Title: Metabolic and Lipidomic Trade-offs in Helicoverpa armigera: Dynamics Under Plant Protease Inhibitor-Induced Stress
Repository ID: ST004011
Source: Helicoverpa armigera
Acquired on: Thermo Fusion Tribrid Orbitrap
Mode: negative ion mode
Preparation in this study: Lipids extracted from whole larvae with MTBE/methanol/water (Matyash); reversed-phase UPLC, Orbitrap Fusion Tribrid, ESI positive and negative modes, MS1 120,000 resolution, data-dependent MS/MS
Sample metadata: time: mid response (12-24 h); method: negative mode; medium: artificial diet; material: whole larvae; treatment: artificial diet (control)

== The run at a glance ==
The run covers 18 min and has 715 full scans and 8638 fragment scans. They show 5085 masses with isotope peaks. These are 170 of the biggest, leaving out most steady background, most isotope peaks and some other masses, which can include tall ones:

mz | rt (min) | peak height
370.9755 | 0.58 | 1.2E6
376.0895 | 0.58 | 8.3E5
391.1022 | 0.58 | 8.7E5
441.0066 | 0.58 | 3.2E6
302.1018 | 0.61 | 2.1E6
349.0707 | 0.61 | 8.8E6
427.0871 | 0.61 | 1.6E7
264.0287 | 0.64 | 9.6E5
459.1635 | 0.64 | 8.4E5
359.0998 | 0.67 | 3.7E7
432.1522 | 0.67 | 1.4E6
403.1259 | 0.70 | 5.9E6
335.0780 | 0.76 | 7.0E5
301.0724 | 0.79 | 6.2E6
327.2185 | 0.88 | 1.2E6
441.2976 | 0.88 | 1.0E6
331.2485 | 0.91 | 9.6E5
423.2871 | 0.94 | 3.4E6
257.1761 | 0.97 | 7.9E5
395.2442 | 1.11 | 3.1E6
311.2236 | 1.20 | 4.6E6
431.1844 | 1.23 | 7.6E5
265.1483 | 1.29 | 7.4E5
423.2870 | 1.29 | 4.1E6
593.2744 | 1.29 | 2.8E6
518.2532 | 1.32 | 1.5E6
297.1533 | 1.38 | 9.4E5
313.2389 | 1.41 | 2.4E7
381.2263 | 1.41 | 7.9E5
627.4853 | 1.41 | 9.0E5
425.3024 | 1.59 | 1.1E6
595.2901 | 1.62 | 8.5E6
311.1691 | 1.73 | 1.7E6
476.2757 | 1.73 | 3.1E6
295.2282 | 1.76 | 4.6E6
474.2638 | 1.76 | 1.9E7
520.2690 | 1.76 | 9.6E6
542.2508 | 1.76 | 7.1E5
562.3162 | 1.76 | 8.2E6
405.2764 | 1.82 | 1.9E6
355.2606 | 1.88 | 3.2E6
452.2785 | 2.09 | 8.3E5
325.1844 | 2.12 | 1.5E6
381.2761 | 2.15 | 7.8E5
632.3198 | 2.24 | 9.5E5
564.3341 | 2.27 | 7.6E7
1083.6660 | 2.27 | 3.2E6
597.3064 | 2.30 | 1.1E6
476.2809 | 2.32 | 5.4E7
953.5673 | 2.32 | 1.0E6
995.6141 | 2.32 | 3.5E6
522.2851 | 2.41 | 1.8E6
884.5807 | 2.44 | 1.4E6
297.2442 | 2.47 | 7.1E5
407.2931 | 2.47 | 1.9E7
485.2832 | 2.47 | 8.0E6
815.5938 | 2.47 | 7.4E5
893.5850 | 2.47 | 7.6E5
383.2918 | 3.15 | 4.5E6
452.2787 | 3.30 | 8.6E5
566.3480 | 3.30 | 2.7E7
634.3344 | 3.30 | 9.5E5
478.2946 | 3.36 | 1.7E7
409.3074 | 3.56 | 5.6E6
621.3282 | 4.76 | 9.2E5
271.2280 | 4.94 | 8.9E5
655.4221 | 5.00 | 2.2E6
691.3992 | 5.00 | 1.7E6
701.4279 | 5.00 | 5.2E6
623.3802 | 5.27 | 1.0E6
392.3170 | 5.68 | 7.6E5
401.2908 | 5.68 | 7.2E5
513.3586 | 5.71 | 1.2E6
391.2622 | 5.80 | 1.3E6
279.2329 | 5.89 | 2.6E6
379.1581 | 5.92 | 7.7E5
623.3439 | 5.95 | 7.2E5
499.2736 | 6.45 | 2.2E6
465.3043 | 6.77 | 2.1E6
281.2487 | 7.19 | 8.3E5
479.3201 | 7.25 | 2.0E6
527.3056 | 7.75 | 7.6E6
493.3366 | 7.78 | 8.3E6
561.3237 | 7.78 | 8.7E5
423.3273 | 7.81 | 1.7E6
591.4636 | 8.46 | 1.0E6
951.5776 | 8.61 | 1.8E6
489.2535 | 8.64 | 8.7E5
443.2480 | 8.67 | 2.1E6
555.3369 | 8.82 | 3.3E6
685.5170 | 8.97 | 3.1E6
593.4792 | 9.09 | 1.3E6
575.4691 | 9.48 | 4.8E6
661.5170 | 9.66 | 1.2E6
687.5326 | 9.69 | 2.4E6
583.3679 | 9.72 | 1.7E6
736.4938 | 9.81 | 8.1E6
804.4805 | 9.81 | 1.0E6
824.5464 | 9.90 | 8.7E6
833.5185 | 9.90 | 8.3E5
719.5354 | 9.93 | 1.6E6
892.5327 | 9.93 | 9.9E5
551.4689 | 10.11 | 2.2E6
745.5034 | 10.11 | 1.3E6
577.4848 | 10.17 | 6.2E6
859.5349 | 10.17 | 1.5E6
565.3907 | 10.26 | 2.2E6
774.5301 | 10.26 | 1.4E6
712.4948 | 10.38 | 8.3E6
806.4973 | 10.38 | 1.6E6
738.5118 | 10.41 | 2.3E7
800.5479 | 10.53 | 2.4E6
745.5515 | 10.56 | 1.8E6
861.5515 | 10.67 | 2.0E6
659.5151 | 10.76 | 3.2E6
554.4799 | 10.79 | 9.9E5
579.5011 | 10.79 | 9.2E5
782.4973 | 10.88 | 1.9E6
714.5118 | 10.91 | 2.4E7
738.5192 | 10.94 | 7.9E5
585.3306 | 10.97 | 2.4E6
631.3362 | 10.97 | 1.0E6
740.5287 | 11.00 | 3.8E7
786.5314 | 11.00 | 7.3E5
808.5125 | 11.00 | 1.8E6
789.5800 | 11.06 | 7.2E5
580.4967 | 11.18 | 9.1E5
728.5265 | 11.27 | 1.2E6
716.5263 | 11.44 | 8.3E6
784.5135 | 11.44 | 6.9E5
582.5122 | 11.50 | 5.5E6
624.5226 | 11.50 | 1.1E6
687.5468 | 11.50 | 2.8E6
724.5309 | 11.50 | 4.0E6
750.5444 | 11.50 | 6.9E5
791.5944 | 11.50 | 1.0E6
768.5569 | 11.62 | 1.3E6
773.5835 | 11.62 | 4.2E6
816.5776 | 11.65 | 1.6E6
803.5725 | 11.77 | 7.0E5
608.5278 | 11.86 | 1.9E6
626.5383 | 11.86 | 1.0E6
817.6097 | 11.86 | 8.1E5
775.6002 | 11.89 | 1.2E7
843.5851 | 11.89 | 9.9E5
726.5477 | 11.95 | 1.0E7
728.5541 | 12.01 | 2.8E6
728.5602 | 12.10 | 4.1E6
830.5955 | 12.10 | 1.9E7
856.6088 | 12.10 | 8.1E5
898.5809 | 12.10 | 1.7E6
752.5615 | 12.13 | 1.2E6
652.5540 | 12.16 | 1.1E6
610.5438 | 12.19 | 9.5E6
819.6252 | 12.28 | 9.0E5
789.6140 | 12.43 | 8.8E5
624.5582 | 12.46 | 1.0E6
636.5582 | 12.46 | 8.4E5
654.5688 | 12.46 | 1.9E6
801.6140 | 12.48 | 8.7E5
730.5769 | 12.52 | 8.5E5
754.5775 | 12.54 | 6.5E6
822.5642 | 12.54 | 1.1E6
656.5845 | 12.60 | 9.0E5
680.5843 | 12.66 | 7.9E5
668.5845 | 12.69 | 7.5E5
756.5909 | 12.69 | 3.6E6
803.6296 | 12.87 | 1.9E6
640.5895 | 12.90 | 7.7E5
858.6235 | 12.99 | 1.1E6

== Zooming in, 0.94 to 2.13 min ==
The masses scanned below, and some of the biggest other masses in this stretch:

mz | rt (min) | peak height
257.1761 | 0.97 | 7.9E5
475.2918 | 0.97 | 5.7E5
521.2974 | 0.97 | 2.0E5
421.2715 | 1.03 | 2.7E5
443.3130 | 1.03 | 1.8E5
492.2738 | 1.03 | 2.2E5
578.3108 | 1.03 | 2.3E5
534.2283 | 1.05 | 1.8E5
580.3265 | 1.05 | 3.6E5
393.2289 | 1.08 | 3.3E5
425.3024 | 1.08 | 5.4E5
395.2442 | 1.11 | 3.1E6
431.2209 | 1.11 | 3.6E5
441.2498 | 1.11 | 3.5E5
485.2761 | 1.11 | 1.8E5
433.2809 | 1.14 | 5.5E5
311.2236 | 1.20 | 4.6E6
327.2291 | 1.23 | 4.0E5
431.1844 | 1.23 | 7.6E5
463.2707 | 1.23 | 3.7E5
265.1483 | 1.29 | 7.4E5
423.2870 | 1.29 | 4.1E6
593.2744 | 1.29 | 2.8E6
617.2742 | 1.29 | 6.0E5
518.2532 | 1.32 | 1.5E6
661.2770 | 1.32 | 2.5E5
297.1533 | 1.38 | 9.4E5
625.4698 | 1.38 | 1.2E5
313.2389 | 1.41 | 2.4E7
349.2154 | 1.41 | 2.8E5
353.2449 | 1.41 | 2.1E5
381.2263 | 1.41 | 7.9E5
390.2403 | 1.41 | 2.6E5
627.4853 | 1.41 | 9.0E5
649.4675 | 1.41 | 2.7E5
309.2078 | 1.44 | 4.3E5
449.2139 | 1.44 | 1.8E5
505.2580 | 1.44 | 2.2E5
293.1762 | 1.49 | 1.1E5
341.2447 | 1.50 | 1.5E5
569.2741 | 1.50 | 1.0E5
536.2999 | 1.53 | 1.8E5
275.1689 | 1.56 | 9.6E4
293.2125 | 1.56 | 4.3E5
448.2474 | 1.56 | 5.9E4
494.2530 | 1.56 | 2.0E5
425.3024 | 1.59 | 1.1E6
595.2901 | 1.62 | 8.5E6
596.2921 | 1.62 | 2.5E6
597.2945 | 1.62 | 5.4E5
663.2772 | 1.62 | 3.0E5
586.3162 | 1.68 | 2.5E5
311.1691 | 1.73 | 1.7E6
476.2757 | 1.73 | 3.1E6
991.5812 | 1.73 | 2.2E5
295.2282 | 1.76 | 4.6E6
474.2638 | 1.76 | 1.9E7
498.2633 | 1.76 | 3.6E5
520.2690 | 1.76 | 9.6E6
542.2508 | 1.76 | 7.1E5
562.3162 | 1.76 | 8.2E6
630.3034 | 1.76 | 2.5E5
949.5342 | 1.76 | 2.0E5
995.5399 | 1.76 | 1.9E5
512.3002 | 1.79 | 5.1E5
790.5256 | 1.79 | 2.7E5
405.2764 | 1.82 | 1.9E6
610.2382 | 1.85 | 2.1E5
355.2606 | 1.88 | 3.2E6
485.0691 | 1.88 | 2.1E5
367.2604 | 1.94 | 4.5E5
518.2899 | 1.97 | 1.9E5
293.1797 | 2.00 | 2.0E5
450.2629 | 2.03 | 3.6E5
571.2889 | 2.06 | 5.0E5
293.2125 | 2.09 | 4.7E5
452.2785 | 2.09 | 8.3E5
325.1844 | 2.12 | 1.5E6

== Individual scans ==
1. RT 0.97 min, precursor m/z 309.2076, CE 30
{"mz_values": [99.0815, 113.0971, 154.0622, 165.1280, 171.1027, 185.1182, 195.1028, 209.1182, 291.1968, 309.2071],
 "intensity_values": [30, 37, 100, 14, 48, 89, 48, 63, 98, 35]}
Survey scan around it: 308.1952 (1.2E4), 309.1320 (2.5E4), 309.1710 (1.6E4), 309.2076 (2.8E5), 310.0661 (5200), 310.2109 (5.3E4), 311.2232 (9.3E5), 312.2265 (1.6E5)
Ion formula C18H29O4-; adduct and structure open. (p = 1.00).
Peaks:
- 309.2071 = C18H29O4- precursor
- 291.1968 = C18H27O3- (loss of H2O)
- 209.1182 = C12H17O3- (loss of C6H12O)
- 195.1028 = C11H15O3- (loss of C7H14O)
- 185.1182 = C10H17O3- (loss of C8H12O)
- 171.1027 = C9H15O3- (loss of C9H14O)
- 165.1280 = C11H17O- (loss of C7H12O3)
- 113.0971 = C7H13O- (loss of C11H16O3)
- 99.0815 = C6H11O-

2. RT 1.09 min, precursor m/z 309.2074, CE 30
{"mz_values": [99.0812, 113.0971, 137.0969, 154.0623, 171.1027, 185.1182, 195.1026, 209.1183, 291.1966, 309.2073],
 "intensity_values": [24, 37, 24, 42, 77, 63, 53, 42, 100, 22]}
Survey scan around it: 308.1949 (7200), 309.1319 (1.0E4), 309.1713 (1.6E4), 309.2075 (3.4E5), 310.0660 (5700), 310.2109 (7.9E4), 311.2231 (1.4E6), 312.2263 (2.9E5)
Ion formula C18H29O4-; adduct and structure open. (p = 1.00).
Peaks:
- 309.2073 = C18H29O4- precursor
- 291.1966 = C18H27O3- (loss of H2O)
- 209.1183 = C12H17O3- (loss of C6H12O)
- 195.1026 = C11H15O3- (loss of C7H14O)
- 185.1182 = C10H17O3- (loss of C8H12O)
- 171.1027 = C9H15O3- (loss of C9H14O)
- 137.0969 = C9H13O- (loss of C9H16O3)
- 113.0971 = C7H13O- (loss of C11H16O3)
- 99.0812 = C6H11O-

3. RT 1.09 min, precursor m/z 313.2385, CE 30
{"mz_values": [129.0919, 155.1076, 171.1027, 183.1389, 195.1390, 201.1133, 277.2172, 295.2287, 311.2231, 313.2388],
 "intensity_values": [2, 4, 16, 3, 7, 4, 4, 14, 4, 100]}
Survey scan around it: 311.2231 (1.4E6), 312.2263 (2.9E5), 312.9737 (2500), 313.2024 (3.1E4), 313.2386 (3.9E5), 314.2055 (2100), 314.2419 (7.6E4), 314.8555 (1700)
Ion formula C18H33O4-; adduct and structure open. (p = 1.00). Class: Fatty Acyls. Possibly formed in the source.
Peaks:
- 313.2388 = C18H33O4- precursor
- 295.2287 = C18H31O3- (loss of H2O)
- 277.2172 = C18H29O2- (loss of 2 H2O)
- 201.1133 = C10H17O4- (loss of C8H16)
- 195.1390 = C12H19O2- (loss of C6H14O2)
- 183.1389 = C11H19O2- (loss of C7H14O2)
- 171.1027 = C9H15O3- (loss of C9H18O)
- 155.1076 = C9H15O2- (loss of C9H18O2)
- 129.0919 = C7H13O2- (loss of C11H20O2)

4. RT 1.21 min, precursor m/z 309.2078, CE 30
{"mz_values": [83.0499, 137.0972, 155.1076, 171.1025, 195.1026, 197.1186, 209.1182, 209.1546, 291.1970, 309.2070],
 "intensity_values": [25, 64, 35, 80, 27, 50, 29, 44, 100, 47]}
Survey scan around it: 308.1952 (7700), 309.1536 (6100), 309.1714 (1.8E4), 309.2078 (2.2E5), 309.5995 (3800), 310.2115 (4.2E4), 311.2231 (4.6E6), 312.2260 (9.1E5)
Ion formula C18H29O4-; adduct and structure open. (p = 1.00).
Peaks:
- 309.2070 = C18H29O4- precursor
- 291.1970 = C18H27O3- (loss of H2O)
- 209.1546 = C13H21O2- (loss of C5H8O2)
- 209.1182 = C12H17O3- (loss of C6H12O)
- 197.1186 = C11H17O3- (loss of C7H12O)
- 195.1026 = C11H15O3- (loss of C7H14O)
- 171.1025 = C9H15O3- (loss of C9H14O)
- 155.1076 = C9H15O2- (loss of C9H14O2)
- 137.0972 = C9H13O- (loss of C9H16O3)
- 83.0499 = C5H7O-

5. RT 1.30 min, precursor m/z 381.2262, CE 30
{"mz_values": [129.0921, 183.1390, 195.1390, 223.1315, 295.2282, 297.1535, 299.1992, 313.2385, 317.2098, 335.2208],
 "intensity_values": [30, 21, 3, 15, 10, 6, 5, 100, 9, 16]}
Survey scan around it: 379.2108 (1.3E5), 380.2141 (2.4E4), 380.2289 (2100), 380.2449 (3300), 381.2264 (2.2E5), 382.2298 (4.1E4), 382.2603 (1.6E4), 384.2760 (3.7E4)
This mass peaks at the same time as that of scan 3, and together they fit one molecule, C18H34O4, as [M-H]- there and [M-H+HCOONa]- here. So this ion is probably C19H34NaO6-.
Peaks:
- 335.2208 = C18H32NaO4- (loss of CH2O2)
- 317.2098 = C18H30NaO3- (loss of CH2O2 + H2O)
- 313.2385 = C18H33O4- (loss of CHNaO2)
- 295.2282 = C18H31O3- (loss of CH3NaO3)
- 223.1315 = C11H20NaO3- (loss of C8H14O3)
- 183.1390 = C11H19O2- (loss of C8H15NaO4)
- 129.0921 = C7H13O2-

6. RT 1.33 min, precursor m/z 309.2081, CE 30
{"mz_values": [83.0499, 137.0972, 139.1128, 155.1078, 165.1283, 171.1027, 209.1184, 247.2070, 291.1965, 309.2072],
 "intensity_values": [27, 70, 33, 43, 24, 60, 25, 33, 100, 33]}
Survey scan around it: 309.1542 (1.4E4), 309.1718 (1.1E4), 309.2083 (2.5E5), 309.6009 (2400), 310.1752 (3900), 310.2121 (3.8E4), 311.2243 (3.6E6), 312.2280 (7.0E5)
Ion formula C18H29O4-; adduct and structure open. (p = 1.00).
Peaks:
- 309.2072 = C18H29O4- precursor
- 291.1965 = C18H27O3- (loss of H2O)
- 247.2070 = C17H27O- (loss of CH2O3)
- 209.1184 = C12H17O3- (loss of C6H12O)
- 171.1027 = C9H15O3- (loss of C9H14O)
- 165.1283 = C11H17O- (loss of C7H12O3)
- 155.1078 = C9H15O2- (loss of C9H14O2)
- 139.1128 = C9H15O- (loss of C9H14O3)
- 137.0972 = C9H13O- (loss of C9H16O3)
- 83.0499 = C5H7O-

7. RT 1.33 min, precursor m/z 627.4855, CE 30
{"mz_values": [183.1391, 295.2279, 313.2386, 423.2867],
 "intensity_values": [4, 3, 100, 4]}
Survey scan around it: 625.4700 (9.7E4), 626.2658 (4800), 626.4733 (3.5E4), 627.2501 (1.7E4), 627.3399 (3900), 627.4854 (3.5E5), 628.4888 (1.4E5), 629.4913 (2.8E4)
This mass peaks at the same time as that of scan 3, and the two masses fit one molecule, C18H34O4, as [M-H]- there and [2M-H]- here. That would make the ion C36H67O8-.
Peaks:
- 313.2386 = C18H33O4-
- 183.1391 = C11H19O2-

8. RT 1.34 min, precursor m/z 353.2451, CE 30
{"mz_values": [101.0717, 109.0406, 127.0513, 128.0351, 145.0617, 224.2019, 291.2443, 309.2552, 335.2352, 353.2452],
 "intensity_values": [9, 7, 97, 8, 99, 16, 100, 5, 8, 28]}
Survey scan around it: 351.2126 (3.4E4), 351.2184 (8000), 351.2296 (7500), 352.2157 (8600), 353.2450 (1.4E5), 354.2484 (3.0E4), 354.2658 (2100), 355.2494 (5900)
Ion formula C19H33N2O4-; adduct and structure open. (p = 1.00). Class: Carboxylic acids and derivatives. Possibly formed in the source.
Peaks:
- 353.2452 = C19H33N2O4- precursor
- 335.2352 = C19H31N2O3- (loss of H2O)
- 309.2552 = C18H33N2O2- (loss of CO2)
- 291.2443 = C18H31N2O- (loss of CH2O3)
- 224.2019 = C14H26NO- (loss of C5H7NO3)
- 145.0617 = C5H9N2O3-
- 128.0351 = C5H6NO3-
- 127.0513 = C5H7N2O2-
- 109.0406 = C5H5N2O-
- 101.0717 = C4H9N2O-

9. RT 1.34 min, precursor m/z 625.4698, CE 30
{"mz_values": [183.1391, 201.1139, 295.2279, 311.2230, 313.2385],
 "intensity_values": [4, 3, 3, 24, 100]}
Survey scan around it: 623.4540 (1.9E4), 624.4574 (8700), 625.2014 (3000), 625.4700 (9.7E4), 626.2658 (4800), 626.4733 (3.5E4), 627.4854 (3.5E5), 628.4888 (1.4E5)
Formula only (level 4): ion C36H65O8-; adduct uncertain.
Peaks:
- 313.2385 = C18H33O4-
- 311.2230 = C18H31O4-

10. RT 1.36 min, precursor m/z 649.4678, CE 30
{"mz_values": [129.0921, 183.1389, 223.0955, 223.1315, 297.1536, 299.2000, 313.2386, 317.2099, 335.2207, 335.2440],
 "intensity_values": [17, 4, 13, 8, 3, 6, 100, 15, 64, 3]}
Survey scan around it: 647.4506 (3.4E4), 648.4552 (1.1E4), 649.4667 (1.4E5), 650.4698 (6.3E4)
This mass peaks at the same time as that of scan 3, and the two masses fit one molecule, C18H34O4, as [M-H]- there and [2M+Na-2H]- here. So this ion is probably C36H66NaO8-.
Peaks:
- 335.2207 = C18H32NaO4-
- 317.2099 = C18H30NaO3-
- 313.2386 = C18H33O4-
- 299.2000 = C18H28NaO2-
- 223.1315 = C11H20NaO3-
- 223.0955 = C10H16NaO4-
- 183.1389 = C11H19O2-
- 129.0921 = C7H13O2-

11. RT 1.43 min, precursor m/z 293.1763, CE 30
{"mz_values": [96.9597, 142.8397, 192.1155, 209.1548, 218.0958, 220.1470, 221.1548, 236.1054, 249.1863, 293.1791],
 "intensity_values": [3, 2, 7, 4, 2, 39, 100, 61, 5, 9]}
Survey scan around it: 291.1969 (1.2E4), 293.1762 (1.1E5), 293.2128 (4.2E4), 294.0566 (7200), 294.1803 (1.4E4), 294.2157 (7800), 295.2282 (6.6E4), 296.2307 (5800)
Ion formula C17H25O4-; adduct and structure open. (p = 1.00). Class: Prenol lipids. Possibly formed in the source.
Peaks:
- 293.1791 = C17H25O4- precursor
- 249.1863 = C16H25O2- (loss of CO2)
- 236.1054 = C13H16O4-•
- 221.1548 = C14H21O2- (loss of C3H4O2)
- 220.1470 = C14H20O2-•

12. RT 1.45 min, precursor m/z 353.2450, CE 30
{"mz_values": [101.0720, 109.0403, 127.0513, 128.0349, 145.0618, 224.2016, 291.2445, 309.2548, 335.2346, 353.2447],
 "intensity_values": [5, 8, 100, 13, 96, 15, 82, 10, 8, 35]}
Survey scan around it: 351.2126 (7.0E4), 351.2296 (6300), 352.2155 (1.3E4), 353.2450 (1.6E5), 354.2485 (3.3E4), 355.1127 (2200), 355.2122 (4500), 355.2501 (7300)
Ion formula C19H33N2O4-; adduct and structure open. (p = 1.00). Class: Carboxylic acids and derivatives. Possibly formed in the source.
Peaks:
- 353.2447 = C19H33N2O4- precursor
- 335.2346 = C19H31N2O3- (loss of H2O)
- 309.2548 = C18H33N2O2- (loss of CO2)
- 291.2445 = C18H31N2O- (loss of CH2O3)
- 224.2016 = C14H26NO- (loss of C5H7NO3)
- 145.0618 = C5H9N2O3-
- 128.0349 = C5H6NO3-
- 127.0513 = C5H7N2O2-
- 109.0403 = C5H5N2O-
- 101.0720 = C4H9N2O-

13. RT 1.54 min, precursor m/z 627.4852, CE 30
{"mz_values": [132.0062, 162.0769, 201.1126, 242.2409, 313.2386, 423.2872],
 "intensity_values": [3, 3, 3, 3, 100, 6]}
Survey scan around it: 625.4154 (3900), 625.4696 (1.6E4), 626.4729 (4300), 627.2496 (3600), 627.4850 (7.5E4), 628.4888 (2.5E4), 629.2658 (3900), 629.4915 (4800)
This mass peaks at the same time as that of scan 3, and the two masses fit one molecule, C18H34O4, as [M-H]- there and [2M-H]- here. That would make the ion C36H67O8-.
Peaks:
- 313.2386 = C18H33O4-

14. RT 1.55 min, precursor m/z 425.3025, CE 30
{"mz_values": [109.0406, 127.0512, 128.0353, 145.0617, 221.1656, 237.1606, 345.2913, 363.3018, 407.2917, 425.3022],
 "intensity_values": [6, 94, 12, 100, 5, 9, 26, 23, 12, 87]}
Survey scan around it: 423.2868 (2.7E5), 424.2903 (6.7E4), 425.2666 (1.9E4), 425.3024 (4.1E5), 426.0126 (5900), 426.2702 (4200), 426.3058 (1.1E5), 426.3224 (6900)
Ion C23H41N2O5-, likely [M-H]- of C23H42N2O5; structure open. (p = 1.00). Class: Carboxylic acids and derivatives.
Ranked candidates for C23H42N2O5 [M-H]-:
- CCCCCCCCC1OC1CCCCCCCC(=O)NC(CCC(N)=O)C(=O)O (in silico) 0.05
- none of these 0.95
Peaks:
- 425.3022 = C23H41N2O5- precursor
- 407.2917 = C23H39N2O4- (loss of H2O)
- 363.3018 = C22H39N2O2- (loss of CH2O3)
- 345.2913 = C22H37N2O- (loss of CH4O4)
- 237.1606 = C13H21N2O2- (loss of C10H20O3)
- 221.1656 = C13H21N2O-
- 145.0617 = C5H9N2O3-
- 128.0353 = C5H6NO3-
- 127.0512 = C5H7N2O2-
- 109.0406 = C5H5N2O-

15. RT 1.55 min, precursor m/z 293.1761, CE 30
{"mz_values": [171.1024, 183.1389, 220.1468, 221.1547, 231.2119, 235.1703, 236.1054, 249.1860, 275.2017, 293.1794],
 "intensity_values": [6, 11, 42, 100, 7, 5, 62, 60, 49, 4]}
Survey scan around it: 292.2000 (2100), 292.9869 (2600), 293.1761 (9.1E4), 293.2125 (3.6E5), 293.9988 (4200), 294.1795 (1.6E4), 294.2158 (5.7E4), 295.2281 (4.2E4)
Ion C17H25O4-, likely [M-H]- of C17H26O4; structure open. (p = 0.97).
Ranked candidates for C17H26O4 [M-H]-:
- CC(C)(C)C1=CC(O)(CCC(=O)O)C=C(C(C)(C)C)C1=O 0.10
- none of these 0.90
Peaks:
- 293.1794 = C17H25O4- precursor
- 249.1860 = C16H25O2- (loss of CO2)
- 236.1054 = C13H16O4-•
- 235.1703 = C15H23O2- (loss of C2H2O2)
- 221.1547 = C14H21O2- (loss of C3H4O2)
- 220.1468 = C14H20O2-•
- 183.1389 = C11H19O2- (loss of C6H6O2)
- 171.1024 = C9H15O3- (loss of C8H10O)

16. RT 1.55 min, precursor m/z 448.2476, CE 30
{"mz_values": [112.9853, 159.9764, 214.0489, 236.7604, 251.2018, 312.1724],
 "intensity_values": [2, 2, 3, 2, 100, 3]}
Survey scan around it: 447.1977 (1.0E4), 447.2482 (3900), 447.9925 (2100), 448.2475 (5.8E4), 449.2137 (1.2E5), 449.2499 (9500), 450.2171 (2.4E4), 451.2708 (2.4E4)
Fragments are those of a lysophosphatidylethanolamine. Mass fits LPE 16:2, C21H40NO7P, as [M-H]-.
Peaks:
- 251.2018 = C16H27O2- (loss of C5H12NO5P)

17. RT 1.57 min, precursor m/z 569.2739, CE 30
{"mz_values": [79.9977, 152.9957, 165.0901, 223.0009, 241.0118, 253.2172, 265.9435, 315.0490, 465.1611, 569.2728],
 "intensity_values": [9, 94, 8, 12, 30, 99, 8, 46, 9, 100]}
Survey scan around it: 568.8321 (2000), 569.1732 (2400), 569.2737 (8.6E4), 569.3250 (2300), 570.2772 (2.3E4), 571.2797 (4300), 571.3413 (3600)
Lipid: LPI 16:1 (C25H47O12P, [M-H]-). Double-bond position and branching are not determined.
Peaks:
- 569.2728 = C25H46O12P- precursor
- 315.0490 = C9H16O10P-
- 253.2172 = C16H29O2-
- 241.0118 = C6H10O8P-
- 223.0009 = C6H8O7P-
- 152.9957 = C3H6O5P-

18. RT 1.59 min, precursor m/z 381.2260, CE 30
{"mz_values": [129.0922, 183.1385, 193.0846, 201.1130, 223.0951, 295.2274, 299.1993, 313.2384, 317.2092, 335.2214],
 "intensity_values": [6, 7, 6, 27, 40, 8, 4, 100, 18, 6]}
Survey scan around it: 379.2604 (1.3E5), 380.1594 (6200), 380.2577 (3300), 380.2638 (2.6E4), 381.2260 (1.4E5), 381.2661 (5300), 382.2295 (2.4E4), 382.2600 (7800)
This mass peaks at the same time as that of scan 3, and together they fit one molecule, C18H34O4, as [M-H]- there and [M-H+HCOONa]- here. The ion is then C19H34NaO6-.
Peaks:
- 335.2214 = C18H32NaO4- (loss of CH2O2)
- 317.2092 = C18H30NaO3- (loss of CH2O2 + H2O)
- 313.2384 = C18H33O4- (loss of CHNaO2)
- 295.2274 = C18H31O3- (loss of CH3NaO3)
- 223.0951 = C10H16NaO4- (loss of C9H18O2)
- 201.1130 = C10H17O4- (loss of C9H17NaO2)
- 193.0846 = C9H14NaO3- (loss of C10H20O3)
- 183.1385 = C11H19O2- (loss of C8H15NaO4)
- 129.0922 = C7H13O2-

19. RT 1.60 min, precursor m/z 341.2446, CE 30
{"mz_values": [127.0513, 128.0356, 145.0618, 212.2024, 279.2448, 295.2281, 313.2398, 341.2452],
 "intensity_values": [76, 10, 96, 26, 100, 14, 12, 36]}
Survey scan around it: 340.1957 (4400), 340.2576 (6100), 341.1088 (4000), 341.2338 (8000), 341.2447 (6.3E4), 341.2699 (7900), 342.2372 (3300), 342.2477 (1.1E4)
Ion C18H33N2O4-, likely [M-H]- of C18H34N2O4; structure open. (p = 1.00). Class: Carboxylic acids and derivatives.
Ranked candidates for C18H34N2O4 [M-H]-:
- 5-amino-5-oxo-2-(tridecanoylamino)pentanoic acid, CCCCCCCCCCCCC(=O)NC(CCC(N)=O)C(=O)O (in silico) 0.15
- none of these 0.85
Peaks:
- 341.2452 = C18H33N2O4- precursor
- 279.2448 = C17H31N2O- (loss of CH2O3)
- 212.2024 = C13H26NO- (loss of C5H7NO3)
- 145.0618 = C5H9N2O3- (loss of C13H24O)
- 128.0356 = C5H6NO3-
- 127.0513 = C5H7N2O2-

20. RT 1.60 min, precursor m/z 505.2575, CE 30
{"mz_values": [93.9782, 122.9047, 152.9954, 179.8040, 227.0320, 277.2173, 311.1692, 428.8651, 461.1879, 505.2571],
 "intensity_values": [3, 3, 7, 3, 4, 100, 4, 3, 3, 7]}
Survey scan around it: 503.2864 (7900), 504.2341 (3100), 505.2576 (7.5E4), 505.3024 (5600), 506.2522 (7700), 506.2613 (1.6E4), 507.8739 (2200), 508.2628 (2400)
LPG 18:3, C24H43O9P, [M-H]-; lysophosphatidylglycerol by its class-specific fragments.
Peaks:
- 505.2571 = C24H42O9P- precursor
- 277.2173 = C18H29O2-
- 152.9954 = C3H6O5P-

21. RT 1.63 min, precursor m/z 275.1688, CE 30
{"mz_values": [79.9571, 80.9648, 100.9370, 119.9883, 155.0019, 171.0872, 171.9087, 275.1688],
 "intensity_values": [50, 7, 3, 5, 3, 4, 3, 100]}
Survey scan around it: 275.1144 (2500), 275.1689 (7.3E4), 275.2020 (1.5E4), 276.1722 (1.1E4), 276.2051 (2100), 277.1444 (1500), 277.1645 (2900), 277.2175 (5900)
Ion C14H27O3S-, likely [M-H]- of C14H28O3S; structure open. (p = 0.98). Class: Organic sulfonic acids and derivatives.
Ranked candidates for C14H28O3S [M-H]-:
- tetradec-1-ene-1-sulfonic acid, CCCCCCCCCCCCC=CS(=O)(=O)O 0.44
- none of these 0.56
Peaks:
- 275.1688 = C14H27O3S- precursor
- 80.9648 = HO3S- (loss of C14H26)

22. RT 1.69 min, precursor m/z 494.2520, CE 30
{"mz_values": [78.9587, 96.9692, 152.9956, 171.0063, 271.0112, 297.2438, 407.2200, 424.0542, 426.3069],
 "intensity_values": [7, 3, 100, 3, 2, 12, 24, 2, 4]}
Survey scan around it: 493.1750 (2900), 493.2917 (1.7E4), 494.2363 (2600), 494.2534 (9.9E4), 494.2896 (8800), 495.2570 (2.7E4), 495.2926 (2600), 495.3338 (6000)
Elutes with scan 16, and the two masses fit one molecule, C21H40NO7P, as [M-H]- there and [M+HCOO]- here. That would make the ion C22H41NO9P-.
Peaks:
- 407.2200 = C19H36O7P- (loss of C3H5NO2)
- 297.2438 = C18H33O3- (loss of C4H8NO6P)
- 152.9956 = C3H6O5P-
- 78.9587 = O3P-

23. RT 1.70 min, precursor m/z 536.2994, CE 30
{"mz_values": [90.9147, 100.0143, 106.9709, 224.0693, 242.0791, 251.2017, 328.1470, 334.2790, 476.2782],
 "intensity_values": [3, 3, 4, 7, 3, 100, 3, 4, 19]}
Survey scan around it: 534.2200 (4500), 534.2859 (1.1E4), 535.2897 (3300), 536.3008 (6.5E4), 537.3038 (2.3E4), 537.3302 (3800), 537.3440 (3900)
[M+HCOO]- of LPC 16:2, C24H46NO7P (rule-based lipid annotation). The chain is known only by its carbons and double bonds.
Peaks:
- 476.2782 = C23H43NO7P- (loss of C2H4O2)
- 251.2017 = C16H27O2-
- 224.0693 = C7H15NO5P-

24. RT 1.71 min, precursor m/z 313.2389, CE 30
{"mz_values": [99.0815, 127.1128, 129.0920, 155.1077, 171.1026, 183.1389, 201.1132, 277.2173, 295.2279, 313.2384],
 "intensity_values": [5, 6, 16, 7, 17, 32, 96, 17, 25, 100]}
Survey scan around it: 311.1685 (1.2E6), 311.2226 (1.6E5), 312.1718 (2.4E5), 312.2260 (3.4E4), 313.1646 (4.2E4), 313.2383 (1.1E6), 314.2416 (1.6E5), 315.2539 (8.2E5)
Ion formula C18H33O4-; adduct and structure open. (p = 1.00). Class: Fatty Acyls. Possibly formed in the source.
Peaks:
- 313.2384 = C18H33O4- precursor
- 295.2279 = C18H31O3- (loss of H2O)
- 277.2173 = C18H29O2- (loss of 2 H2O)
- 201.1132 = C10H17O4- (loss of C8H16)
- 183.1389 = C11H19O2- (loss of C7H14O2)
- 171.1026 = C9H15O3- (loss of C9H18O)
- 155.1077 = C9H15O2- (loss of C9H18O2)
- 129.0920 = C7H13O2- (loss of C11H20O2)
- 127.1128 = C8H15O- (loss of C10H18O3)
- 99.0815 = C6H11O-

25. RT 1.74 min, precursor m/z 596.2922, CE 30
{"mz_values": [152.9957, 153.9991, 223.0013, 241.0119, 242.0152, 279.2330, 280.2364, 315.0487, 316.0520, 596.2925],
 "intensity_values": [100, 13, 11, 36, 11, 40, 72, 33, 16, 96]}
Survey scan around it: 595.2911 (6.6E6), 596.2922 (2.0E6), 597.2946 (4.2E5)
Ion formula C27H48O12P-; adduct and structure open. (p = 0.97) Class: Glycerophospholipids. The selected precursor is its M+1 isotope peak.

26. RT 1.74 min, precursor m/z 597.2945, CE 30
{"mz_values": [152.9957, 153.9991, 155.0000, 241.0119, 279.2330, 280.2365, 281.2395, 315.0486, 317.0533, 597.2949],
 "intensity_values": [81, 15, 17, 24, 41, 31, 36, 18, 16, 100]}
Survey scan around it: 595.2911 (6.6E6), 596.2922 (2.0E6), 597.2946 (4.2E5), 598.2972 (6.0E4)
No annotation.

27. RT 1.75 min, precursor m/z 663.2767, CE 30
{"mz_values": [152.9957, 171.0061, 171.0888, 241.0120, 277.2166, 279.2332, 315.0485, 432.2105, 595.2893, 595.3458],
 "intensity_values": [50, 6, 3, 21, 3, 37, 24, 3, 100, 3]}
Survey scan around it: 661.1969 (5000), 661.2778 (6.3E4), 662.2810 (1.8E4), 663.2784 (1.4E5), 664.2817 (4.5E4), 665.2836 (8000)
Ion formula C28H49NaO14P-; adduct and structure open. (p = 0.98). Class: Glycerophospholipids. This ion alone may not settle the call.
Peaks:
- 595.2893 = C27H48O12P- (loss of CHNaO2)
- 279.2332 = C18H31O2-

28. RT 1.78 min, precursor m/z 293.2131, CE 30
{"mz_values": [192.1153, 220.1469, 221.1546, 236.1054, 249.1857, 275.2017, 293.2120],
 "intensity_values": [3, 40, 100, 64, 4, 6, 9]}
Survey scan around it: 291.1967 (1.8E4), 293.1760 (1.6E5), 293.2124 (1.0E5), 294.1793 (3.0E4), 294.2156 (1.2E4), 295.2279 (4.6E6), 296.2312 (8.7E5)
Ion C18H29O3-, likely [M-H]- of C18H30O3; structure open. (p = 0.98).
Peaks:
- 293.2120 = C18H29O3- precursor
- 275.2017 = C18H27O2- (loss of H2O)
- 249.1857 = C16H25O2- (loss of C2H4O)
- 221.1546 = C14H21O2- (loss of C4H8O)
- 220.1469 = C14H20O2-•

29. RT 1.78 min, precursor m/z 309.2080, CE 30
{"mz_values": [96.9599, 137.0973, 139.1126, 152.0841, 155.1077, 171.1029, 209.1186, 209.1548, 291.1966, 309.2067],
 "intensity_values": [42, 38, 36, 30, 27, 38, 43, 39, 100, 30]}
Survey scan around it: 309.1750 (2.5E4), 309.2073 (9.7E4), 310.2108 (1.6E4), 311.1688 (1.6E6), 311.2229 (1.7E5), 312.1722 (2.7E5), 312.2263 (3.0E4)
Ion formula C18H29O4-; adduct and structure open. (p = 1.00).
Peaks:
- 309.2067 = C18H29O4- precursor
- 291.1966 = C18H27O3- (loss of H2O)
- 209.1548 = C13H21O2- (loss of C5H8O2)
- 209.1186 = C12H17O3- (loss of C6H12O)
- 171.1029 = C9H15O3- (loss of C9H14O)
- 155.1077 = C9H15O2- (loss of C9H14O2)
- 152.0841 = C9H12O2-•
- 139.1126 = C9H15O- (loss of C9H14O3)
- 137.0973 = C9H13O- (loss of C9H16O3)

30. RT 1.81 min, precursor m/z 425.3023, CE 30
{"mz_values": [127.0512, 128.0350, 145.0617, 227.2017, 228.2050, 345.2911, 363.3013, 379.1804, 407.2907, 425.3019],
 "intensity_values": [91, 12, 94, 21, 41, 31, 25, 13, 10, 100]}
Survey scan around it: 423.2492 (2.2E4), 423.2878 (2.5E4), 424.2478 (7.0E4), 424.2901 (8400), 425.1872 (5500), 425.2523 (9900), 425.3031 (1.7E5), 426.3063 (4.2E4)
Ion C23H41N2O5-, likely [M-H]- of C23H42N2O5; structure open. (p = 1.00). Class: Carboxylic acids and derivatives.
Ranked candidates for C23H42N2O5 [M-H]-:
- CCCCCCCCC1OC1CCCCCCCC(=O)NC(CCC(N)=O)C(=O)O (in silico) 0.06
- none of these 0.94
Peaks:
- 425.3019 = C23H41N2O5- precursor
- 407.2907 = C23H39N2O4- (loss of H2O)
- 363.3013 = C22H39N2O2- (loss of CH2O3)
- 345.2911 = C22H37N2O- (loss of CH4O4)
- 227.2017 = C14H27O2- (loss of C9H14N2O3)
- 145.0617 = C5H9N2O3-
- 128.0350 = C5H6NO3-
- 127.0512 = C5H7N2O2-

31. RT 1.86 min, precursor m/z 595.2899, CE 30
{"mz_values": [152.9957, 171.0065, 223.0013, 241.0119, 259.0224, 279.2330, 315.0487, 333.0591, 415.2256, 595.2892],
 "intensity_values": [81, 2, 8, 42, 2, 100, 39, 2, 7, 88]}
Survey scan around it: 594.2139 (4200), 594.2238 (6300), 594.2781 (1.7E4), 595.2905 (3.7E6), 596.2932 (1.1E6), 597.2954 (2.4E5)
[M-H]- of LPI 18:2, C27H49O12P (rule-based lipid annotation).
Peaks:
- 595.2892 = C27H48O12P- precursor
- 415.2256 = C21H36O6P- (loss of C6H12O6)
- 315.0487 = C9H16O10P-
- 279.2330 = C18H31O2-
- 241.0119 = C6H10O8P-
- 223.0013 = C6H8O7P-
- 152.9957 = C3H6O5P-

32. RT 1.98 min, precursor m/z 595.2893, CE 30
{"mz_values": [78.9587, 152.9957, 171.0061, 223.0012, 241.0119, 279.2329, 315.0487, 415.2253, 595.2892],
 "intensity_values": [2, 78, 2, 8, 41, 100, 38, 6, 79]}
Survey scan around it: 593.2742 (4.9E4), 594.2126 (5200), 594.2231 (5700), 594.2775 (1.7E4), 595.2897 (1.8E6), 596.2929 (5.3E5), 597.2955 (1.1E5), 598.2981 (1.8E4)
LPI 18:2, C27H49O12P, [M-H]-; lysophosphatidylinositol by its class-specific fragments. Double-bond position and branching are not determined.
Peaks:
- 595.2892 = C27H48O12P- precursor
- 415.2253 = C21H36O6P- (loss of C6H12O6)
- 315.0487 = C9H16O10P-
- 279.2329 = C18H31O2-
- 241.0119 = C6H10O8P-
- 223.0012 = C6H8O7P-
- 152.9957 = C3H6O5P-

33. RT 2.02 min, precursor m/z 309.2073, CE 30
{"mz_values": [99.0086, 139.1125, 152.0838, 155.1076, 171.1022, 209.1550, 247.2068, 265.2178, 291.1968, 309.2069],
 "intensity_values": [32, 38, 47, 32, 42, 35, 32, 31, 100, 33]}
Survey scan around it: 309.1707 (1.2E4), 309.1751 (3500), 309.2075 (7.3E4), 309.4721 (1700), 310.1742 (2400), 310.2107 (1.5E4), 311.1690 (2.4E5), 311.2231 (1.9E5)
Ion formula C18H29O4-; adduct and structure open. (p = 0.99). Class: Fatty Acyls.
Peaks:
- 309.2069 = C18H29O4- precursor
- 291.1968 = C18H27O3- (loss of H2O)
- 265.2178 = C17H29O2- (loss of CO2)
- 247.2068 = C17H27O- (loss of CH2O3)
- 209.1550 = C13H21O2- (loss of C5H8O2)
- 171.1022 = C9H15O3- (loss of C9H14O)
- 155.1076 = C9H15O2- (loss of C9H14O2)
- 152.0838 = C9H12O2-•
- 139.1125 = C9H15O- (loss of C9H14O3)
- 99.0086 = C4H3O3-

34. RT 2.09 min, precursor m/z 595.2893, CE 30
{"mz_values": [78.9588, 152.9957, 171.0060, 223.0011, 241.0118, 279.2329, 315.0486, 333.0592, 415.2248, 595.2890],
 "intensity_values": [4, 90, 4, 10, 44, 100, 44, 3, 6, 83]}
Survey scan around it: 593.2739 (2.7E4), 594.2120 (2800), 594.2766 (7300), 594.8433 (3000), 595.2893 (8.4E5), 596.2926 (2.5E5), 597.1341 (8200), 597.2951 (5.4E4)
Lipid: LPI 18:2 (C27H49O12P, [M-H]-).
Peaks:
- 595.2890 = C27H48O12P- precursor
- 415.2248 = C21H36O6P- (loss of C6H12O6)
- 315.0486 = C9H16O10P-
- 279.2329 = C18H31O2-
- 241.0118 = C6H10O8P-
- 223.0011 = C6H8O7P-
- 152.9957 = C3H6O5P-

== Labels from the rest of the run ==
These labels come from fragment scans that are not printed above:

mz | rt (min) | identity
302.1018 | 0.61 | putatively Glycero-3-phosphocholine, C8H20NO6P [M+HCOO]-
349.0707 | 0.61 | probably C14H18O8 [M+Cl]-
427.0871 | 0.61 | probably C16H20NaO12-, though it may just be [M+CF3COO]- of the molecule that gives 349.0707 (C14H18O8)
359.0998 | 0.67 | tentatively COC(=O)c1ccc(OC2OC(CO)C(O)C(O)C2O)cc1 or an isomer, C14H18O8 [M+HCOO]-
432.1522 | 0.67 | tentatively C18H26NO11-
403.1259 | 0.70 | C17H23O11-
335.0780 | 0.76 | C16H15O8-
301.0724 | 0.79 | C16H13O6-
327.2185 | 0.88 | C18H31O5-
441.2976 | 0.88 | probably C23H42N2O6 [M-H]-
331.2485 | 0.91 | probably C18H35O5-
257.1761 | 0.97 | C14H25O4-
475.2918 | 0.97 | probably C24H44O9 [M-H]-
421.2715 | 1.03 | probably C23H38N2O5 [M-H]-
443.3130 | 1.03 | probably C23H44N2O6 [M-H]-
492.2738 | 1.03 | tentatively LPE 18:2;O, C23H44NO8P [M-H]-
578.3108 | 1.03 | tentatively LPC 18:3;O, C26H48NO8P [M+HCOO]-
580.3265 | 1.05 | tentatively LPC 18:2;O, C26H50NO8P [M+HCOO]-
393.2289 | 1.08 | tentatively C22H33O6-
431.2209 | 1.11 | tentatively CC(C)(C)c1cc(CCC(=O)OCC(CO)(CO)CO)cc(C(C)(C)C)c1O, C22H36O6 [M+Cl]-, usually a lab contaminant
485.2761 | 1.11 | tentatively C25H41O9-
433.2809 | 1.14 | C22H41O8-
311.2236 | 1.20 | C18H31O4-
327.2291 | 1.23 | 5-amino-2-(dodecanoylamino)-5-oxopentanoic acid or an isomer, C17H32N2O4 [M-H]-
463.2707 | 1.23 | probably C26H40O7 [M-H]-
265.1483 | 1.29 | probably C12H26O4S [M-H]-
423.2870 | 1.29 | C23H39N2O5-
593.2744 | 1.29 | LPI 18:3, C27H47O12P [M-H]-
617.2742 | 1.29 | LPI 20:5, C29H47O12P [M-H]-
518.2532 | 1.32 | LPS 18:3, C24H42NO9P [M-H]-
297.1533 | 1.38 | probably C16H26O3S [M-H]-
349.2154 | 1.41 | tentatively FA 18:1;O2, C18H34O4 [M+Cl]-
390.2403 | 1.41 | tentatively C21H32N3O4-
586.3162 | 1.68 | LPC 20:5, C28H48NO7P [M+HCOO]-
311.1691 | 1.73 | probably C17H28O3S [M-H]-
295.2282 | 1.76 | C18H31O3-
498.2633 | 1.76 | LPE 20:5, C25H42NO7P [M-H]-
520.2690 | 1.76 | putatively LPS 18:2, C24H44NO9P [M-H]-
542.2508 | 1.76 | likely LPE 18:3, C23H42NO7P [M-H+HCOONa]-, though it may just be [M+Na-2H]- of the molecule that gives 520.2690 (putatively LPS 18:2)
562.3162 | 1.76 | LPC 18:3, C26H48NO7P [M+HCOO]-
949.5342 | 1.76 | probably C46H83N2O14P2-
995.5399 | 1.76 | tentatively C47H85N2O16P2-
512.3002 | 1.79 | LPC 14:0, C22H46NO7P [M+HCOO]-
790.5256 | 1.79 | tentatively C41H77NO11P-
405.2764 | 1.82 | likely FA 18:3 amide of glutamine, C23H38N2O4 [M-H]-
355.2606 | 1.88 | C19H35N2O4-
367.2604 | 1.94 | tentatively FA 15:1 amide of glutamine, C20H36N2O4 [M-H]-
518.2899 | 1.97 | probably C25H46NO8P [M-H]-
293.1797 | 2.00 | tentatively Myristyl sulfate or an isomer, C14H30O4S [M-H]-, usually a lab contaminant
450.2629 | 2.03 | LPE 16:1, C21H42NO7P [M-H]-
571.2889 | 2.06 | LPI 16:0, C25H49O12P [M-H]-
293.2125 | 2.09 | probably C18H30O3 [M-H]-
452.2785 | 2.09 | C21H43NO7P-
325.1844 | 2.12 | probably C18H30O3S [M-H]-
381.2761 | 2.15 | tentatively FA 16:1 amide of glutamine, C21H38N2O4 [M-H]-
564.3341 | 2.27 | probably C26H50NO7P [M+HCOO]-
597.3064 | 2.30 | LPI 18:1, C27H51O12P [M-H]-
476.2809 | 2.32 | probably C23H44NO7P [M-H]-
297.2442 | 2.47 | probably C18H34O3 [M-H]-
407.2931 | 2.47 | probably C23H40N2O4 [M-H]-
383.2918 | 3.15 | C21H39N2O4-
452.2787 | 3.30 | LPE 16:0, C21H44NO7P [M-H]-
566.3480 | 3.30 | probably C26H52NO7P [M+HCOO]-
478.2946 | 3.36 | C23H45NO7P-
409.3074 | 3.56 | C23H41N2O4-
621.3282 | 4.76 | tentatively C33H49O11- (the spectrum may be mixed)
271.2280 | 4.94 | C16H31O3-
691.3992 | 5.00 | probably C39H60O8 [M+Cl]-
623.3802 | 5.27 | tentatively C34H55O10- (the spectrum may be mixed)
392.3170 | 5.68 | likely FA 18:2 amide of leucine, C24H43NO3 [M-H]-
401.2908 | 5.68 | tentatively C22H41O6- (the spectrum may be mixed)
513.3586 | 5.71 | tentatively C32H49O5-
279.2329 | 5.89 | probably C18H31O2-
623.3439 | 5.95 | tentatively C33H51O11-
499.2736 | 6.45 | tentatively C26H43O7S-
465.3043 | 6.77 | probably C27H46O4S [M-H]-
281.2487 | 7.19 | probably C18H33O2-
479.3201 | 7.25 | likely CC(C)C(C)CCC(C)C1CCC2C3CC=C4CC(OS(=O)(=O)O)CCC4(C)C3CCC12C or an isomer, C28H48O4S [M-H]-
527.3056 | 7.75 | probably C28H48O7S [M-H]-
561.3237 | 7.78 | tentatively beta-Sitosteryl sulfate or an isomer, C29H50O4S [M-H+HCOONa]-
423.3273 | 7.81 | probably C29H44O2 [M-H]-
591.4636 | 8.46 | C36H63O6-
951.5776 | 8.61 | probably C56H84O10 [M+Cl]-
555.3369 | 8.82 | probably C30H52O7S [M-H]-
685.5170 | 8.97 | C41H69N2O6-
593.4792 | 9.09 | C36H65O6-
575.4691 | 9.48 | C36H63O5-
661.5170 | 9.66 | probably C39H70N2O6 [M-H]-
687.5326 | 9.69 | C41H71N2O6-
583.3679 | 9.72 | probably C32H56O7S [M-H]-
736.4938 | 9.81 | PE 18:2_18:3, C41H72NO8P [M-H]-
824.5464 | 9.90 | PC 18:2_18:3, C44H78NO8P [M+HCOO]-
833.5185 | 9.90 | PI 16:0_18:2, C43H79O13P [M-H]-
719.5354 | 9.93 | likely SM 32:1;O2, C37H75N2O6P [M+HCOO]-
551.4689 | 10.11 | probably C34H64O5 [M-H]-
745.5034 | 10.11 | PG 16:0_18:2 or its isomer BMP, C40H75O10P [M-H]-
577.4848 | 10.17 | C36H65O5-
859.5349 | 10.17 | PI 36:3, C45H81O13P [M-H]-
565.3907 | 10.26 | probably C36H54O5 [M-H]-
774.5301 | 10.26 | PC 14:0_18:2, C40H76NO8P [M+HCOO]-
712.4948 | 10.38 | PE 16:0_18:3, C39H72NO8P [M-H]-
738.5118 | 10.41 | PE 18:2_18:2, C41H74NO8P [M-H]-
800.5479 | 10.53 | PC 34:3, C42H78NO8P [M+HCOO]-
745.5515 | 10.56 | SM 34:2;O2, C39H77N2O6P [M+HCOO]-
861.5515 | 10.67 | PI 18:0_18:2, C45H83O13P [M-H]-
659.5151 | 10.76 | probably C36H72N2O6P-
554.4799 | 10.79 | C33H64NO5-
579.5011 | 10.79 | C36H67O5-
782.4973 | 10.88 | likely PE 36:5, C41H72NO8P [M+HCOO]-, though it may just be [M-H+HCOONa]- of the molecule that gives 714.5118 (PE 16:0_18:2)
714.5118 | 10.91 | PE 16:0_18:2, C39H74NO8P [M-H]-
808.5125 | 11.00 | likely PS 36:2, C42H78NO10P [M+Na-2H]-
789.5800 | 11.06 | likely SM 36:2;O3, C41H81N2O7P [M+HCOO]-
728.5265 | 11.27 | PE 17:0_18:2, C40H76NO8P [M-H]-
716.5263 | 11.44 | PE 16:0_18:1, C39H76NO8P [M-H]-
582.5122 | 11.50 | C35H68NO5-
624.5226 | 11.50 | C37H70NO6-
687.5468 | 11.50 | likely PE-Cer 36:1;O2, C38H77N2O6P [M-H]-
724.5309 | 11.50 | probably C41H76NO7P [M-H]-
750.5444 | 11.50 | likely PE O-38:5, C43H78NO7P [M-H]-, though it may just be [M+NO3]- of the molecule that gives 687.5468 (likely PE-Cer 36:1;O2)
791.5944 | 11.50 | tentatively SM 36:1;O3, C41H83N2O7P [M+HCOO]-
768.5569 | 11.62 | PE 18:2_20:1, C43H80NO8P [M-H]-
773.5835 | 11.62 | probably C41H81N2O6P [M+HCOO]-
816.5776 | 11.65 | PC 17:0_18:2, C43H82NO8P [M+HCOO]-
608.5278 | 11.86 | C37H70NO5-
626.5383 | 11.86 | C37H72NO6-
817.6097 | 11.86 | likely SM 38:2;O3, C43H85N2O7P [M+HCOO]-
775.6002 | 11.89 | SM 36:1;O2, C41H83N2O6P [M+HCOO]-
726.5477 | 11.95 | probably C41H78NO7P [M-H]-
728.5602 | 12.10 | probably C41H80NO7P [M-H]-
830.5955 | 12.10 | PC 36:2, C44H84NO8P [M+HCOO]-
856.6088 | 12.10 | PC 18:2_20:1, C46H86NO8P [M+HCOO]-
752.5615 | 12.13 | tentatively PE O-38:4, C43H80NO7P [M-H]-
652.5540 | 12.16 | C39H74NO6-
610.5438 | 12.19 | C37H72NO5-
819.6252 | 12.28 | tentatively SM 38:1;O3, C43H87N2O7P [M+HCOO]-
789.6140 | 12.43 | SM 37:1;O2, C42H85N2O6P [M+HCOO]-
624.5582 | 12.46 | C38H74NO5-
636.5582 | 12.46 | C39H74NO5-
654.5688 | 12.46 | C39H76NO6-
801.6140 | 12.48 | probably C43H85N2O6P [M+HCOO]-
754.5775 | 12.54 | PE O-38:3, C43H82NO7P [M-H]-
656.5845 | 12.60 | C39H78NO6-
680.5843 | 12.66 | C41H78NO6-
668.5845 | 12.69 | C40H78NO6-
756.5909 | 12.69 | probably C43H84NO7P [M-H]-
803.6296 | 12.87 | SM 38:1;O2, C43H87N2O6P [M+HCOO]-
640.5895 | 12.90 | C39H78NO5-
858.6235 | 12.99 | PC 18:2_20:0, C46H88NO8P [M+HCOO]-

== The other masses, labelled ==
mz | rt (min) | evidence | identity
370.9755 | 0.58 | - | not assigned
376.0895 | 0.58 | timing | probably [M+NO3]- of the molecule that gives 349.0707 (C14H18O8)
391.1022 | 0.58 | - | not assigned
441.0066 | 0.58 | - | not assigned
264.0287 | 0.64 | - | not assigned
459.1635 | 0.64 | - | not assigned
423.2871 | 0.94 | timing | probably [M-H-H2O]- of the molecule that gives 441.2976 (C23H42N2O6)
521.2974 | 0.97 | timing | probably [M+HCOO]- of the molecule that gives 475.2918 (C24H44O9)
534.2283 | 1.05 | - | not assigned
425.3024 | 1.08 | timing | probably [M-H-H2O]- of the molecule that gives 443.3130 (C23H44N2O6)
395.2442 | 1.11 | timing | probably [M-H]- of the molecule that gives 431.2209 (C22H36O6), usually a lab contaminant
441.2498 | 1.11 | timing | probably [M+HCOO]- of the molecule that gives 431.2209 (C22H36O6), usually a lab contaminant
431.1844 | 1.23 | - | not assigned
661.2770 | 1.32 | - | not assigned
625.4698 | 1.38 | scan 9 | C36H65O8-
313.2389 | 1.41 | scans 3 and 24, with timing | probably [M-H]- of the molecule that gives 349.2154 (tentatively FA 18:1;O2)
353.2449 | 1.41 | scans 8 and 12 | C19H33N2O4-
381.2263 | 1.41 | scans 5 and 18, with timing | probably [M-H+HCOONa]- of the molecule that gives 349.2154 (tentatively FA 18:1;O2)
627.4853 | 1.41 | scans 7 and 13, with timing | probably [2M-H]- of the molecule that gives 349.2154 (tentatively FA 18:1;O2)
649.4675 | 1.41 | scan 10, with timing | probably [2M+Na-2H]- of the molecule that gives 349.2154 (tentatively FA 18:1;O2)
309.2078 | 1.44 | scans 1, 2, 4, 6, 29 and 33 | C18H29O4-
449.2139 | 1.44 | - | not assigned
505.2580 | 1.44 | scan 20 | LPG 18:3, C24H43O9P [M-H]-
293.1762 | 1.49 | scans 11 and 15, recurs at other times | probably C17H26O4 [M-H]- (perhaps background, or a peak's tail)
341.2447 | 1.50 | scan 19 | probably C18H34N2O4 [M-H]-
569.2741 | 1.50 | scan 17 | LPI 16:1, C25H47O12P [M-H]-
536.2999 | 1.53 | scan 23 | LPC 16:2, C24H46NO7P [M+HCOO]-
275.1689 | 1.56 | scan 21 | probably C14H28O3S [M-H]-
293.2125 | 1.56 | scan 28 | probably C18H30O3 [M-H]-
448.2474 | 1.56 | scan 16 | LPE 16:2, C21H40NO7P [M-H]-
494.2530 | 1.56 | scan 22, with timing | probably [M+HCOO]- of the molecule that gives 448.2474 (LPE 16:2)
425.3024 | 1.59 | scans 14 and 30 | probably C23H42N2O5 [M-H]-
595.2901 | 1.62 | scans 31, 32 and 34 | LPI 18:2, C27H49O12P [M-H]-
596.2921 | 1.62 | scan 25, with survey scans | probably an isotope peak of 595.2901
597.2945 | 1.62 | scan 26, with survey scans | probably an isotope peak of 595.2901
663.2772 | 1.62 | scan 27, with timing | probably [M-H+HCOONa]- of the molecule that gives 595.2901 (LPI 18:2)
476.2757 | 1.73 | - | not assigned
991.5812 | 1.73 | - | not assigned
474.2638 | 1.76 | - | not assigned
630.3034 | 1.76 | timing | probably [M+HCOO+HCOONa]- of the molecule that gives 562.3162 (LPC 18:3)
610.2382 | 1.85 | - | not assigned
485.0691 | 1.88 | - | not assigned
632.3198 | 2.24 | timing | probably [M+HCOO+HCOONa]- of the molecule that gives 564.3341 (C26H50NO7P)
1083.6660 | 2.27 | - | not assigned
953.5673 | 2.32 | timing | probably [2M-H]- of the molecule that gives 476.2809 (C23H44NO7P)
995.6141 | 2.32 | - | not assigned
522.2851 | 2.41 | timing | probably [M+HCOO]- of the molecule that gives 476.2809 (C23H44NO7P)
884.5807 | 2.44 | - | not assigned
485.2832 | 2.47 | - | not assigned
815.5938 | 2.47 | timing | probably [2M-H]- of the molecule that gives 407.2931 (C23H40N2O4)
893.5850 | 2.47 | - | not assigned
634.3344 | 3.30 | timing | probably [M+HCOO+HCOONa]- of the molecule that gives 566.3480 (C26H52NO7P)
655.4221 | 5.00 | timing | probably [M-H]- of the molecule that gives 691.3992 (C39H60O8)
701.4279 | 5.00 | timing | probably [M+HCOO]- of the molecule that gives 691.3992 (C39H60O8)
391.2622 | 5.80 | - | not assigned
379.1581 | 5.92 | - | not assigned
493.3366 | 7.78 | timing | probably [M-H]- of the molecule that gives 561.3237 (tentatively beta-Sitosteryl sulfate or an isomer)
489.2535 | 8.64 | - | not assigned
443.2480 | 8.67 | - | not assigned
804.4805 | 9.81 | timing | probably [M-H+HCOONa]- of the molecule that gives 736.4938 (PE 18:2_18:3)
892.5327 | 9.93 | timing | probably [M+HCOO+HCOONa]- of the molecule that gives 824.5464 (PC 18:2_18:3)
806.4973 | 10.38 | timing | probably [M-H+HCOONa]- of the molecule that gives 738.5118 (PE 18:2_18:2)
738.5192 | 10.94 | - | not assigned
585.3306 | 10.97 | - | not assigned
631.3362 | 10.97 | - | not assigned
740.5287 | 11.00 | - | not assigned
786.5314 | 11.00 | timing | probably [M-H]- of the molecule that gives 808.5125 (likely PS 36:2)
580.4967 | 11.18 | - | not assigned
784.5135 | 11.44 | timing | probably [M-H+HCOONa]- of the molecule that gives 716.5263 (PE 16:0_18:1)
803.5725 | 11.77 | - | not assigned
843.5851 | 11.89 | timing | probably [M+HCOO+HCOONa]- of the molecule that gives 775.6002 (SM 36:1;O2)
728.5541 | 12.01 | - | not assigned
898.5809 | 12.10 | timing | probably [M+HCOO+HCOONa]- of the molecule that gives 830.5955 (PC 36:2)
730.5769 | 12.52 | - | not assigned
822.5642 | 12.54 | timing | probably [M-H+HCOONa]- of the molecule that gives 754.5775 (PE O-38:3)

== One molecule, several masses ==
- At 0.61 min, 2 masses probably come from one molecule, C14H18O8: 349.0707 [M+Cl]- and 376.0895 [M+NO3]-.
- At 0.88 min, 2 masses probably come from one molecule, C23H42N2O6: 441.2976 [M-H]- and 423.2871 [M-H-H2O]-.
- At 0.97 min, 2 masses probably come from one molecule, C24H44O9: 475.2918 [M-H]- and 521.2974 [M+HCOO]-.
- At 1.03 min, 2 masses probably come from one molecule, C23H44N2O6: 443.3130 [M-H]- and 425.3024 [M-H-H2O]-.
- At 1.11 min, 3 masses probably come from one molecule, tentatively CC(C)(C)c1cc(CCC(=O)OCC(CO)(CO)CO)cc(C(C)(C)C)c1O (C22H36O6), usually a lab contaminant: 431.2209 [M+Cl]-, 395.2442 [M-H]- and 441.2498 [M+HCOO]-.
- At 1.41 min, 5 masses probably come from one molecule, tentatively FA 18:1;O2 (C18H34O4): 349.2154 [M+Cl]-, 313.2389 [M-H]-, 381.2263 [M-H+HCOONa]-, 627.4853 [2M-H]- and 649.4675 [2M+Na-2H]-.
- At 1.56 min, 2 masses probably come from one molecule, LPE 16:2 (C21H40NO7P): 448.2474 [M-H]- and 494.2530 [M+HCOO]-.
- At 1.62 min, 2 masses probably come from one molecule, LPI 18:2 (C27H49O12P): 595.2901 [M-H]- and 663.2772 [M-H+HCOONa]-.
- At 1.76 min, 2 masses probably come from one molecule, LPC 18:3 (C26H48NO7P): 562.3162 [M+HCOO]- and 630.3034 [M+HCOO+HCOONa]-.
- At 2.27 min, 2 masses probably come from one molecule, C26H50NO7P: 564.3341 [M+HCOO]- and 632.3198 [M+HCOO+HCOONa]-.
- At 2.32 min, 3 masses probably come from one molecule, C23H44NO7P: 476.2809 [M-H]-, 522.2851 [M+HCOO]- and 953.5673 [2M-H]-.
- At 2.47 min, 2 masses probably come from one molecule, C23H40N2O4: 407.2931 [M-H]- and 815.5938 [2M-H]-.
- At 3.30 min, 2 masses probably come from one molecule, C26H52NO7P: 566.3480 [M+HCOO]- and 634.3344 [M+HCOO+HCOONa]-.
- At 5.00 min, 3 masses probably come from one molecule, C39H60O8: 691.3992 [M+Cl]-, 655.4221 [M-H]- and 701.4279 [M+HCOO]-.
- At 7.78 min, 2 masses probably come from one molecule, tentatively beta-Sitosteryl sulfate or an isomer (C29H50O4S): 561.3237 [M-H+HCOONa]- and 493.3366 [M-H]-.
- At 9.81 min, 2 masses probably come from one molecule, PE 18:2_18:3 (C41H72NO8P): 736.4938 [M-H]- and 804.4805 [M-H+HCOONa]-.
- At 9.90 min, 2 masses probably come from one molecule, PC 18:2_18:3 (C44H78NO8P): 824.5464 [M+HCOO]- and 892.5327 [M+HCOO+HCOONa]-.
- At 10.41 min, 2 masses probably come from one molecule, PE 18:2_18:2 (C41H74NO8P): 738.5118 [M-H]- and 806.4973 [M-H+HCOONa]-.
- At 11.00 min, 2 masses probably come from one molecule, likely PS 36:2 (C42H78NO10P): 808.5125 [M+Na-2H]- and 786.5314 [M-H]-.
- At 11.44 min, 2 masses probably come from one molecule, PE 16:0_18:1 (C39H76NO8P): 716.5263 [M-H]- and 784.5135 [M-H+HCOONa]-.
- At 11.89 min, 2 masses probably come from one molecule, SM 36:1;O2 (C41H83N2O6P): 775.6002 [M+HCOO]- and 843.5851 [M+HCOO+HCOONa]-.
- At 12.10 min, 2 masses probably come from one molecule, PC 36:2 (C44H84NO8P): 830.5955 [M+HCOO]- and 898.5809 [M+HCOO+HCOONa]-.
- At 12.54 min, 2 masses probably come from one molecule, PE O-38:3 (C43H82NO7P): 754.5775 [M-H]- and 822.5642 [M-H+HCOONa]-.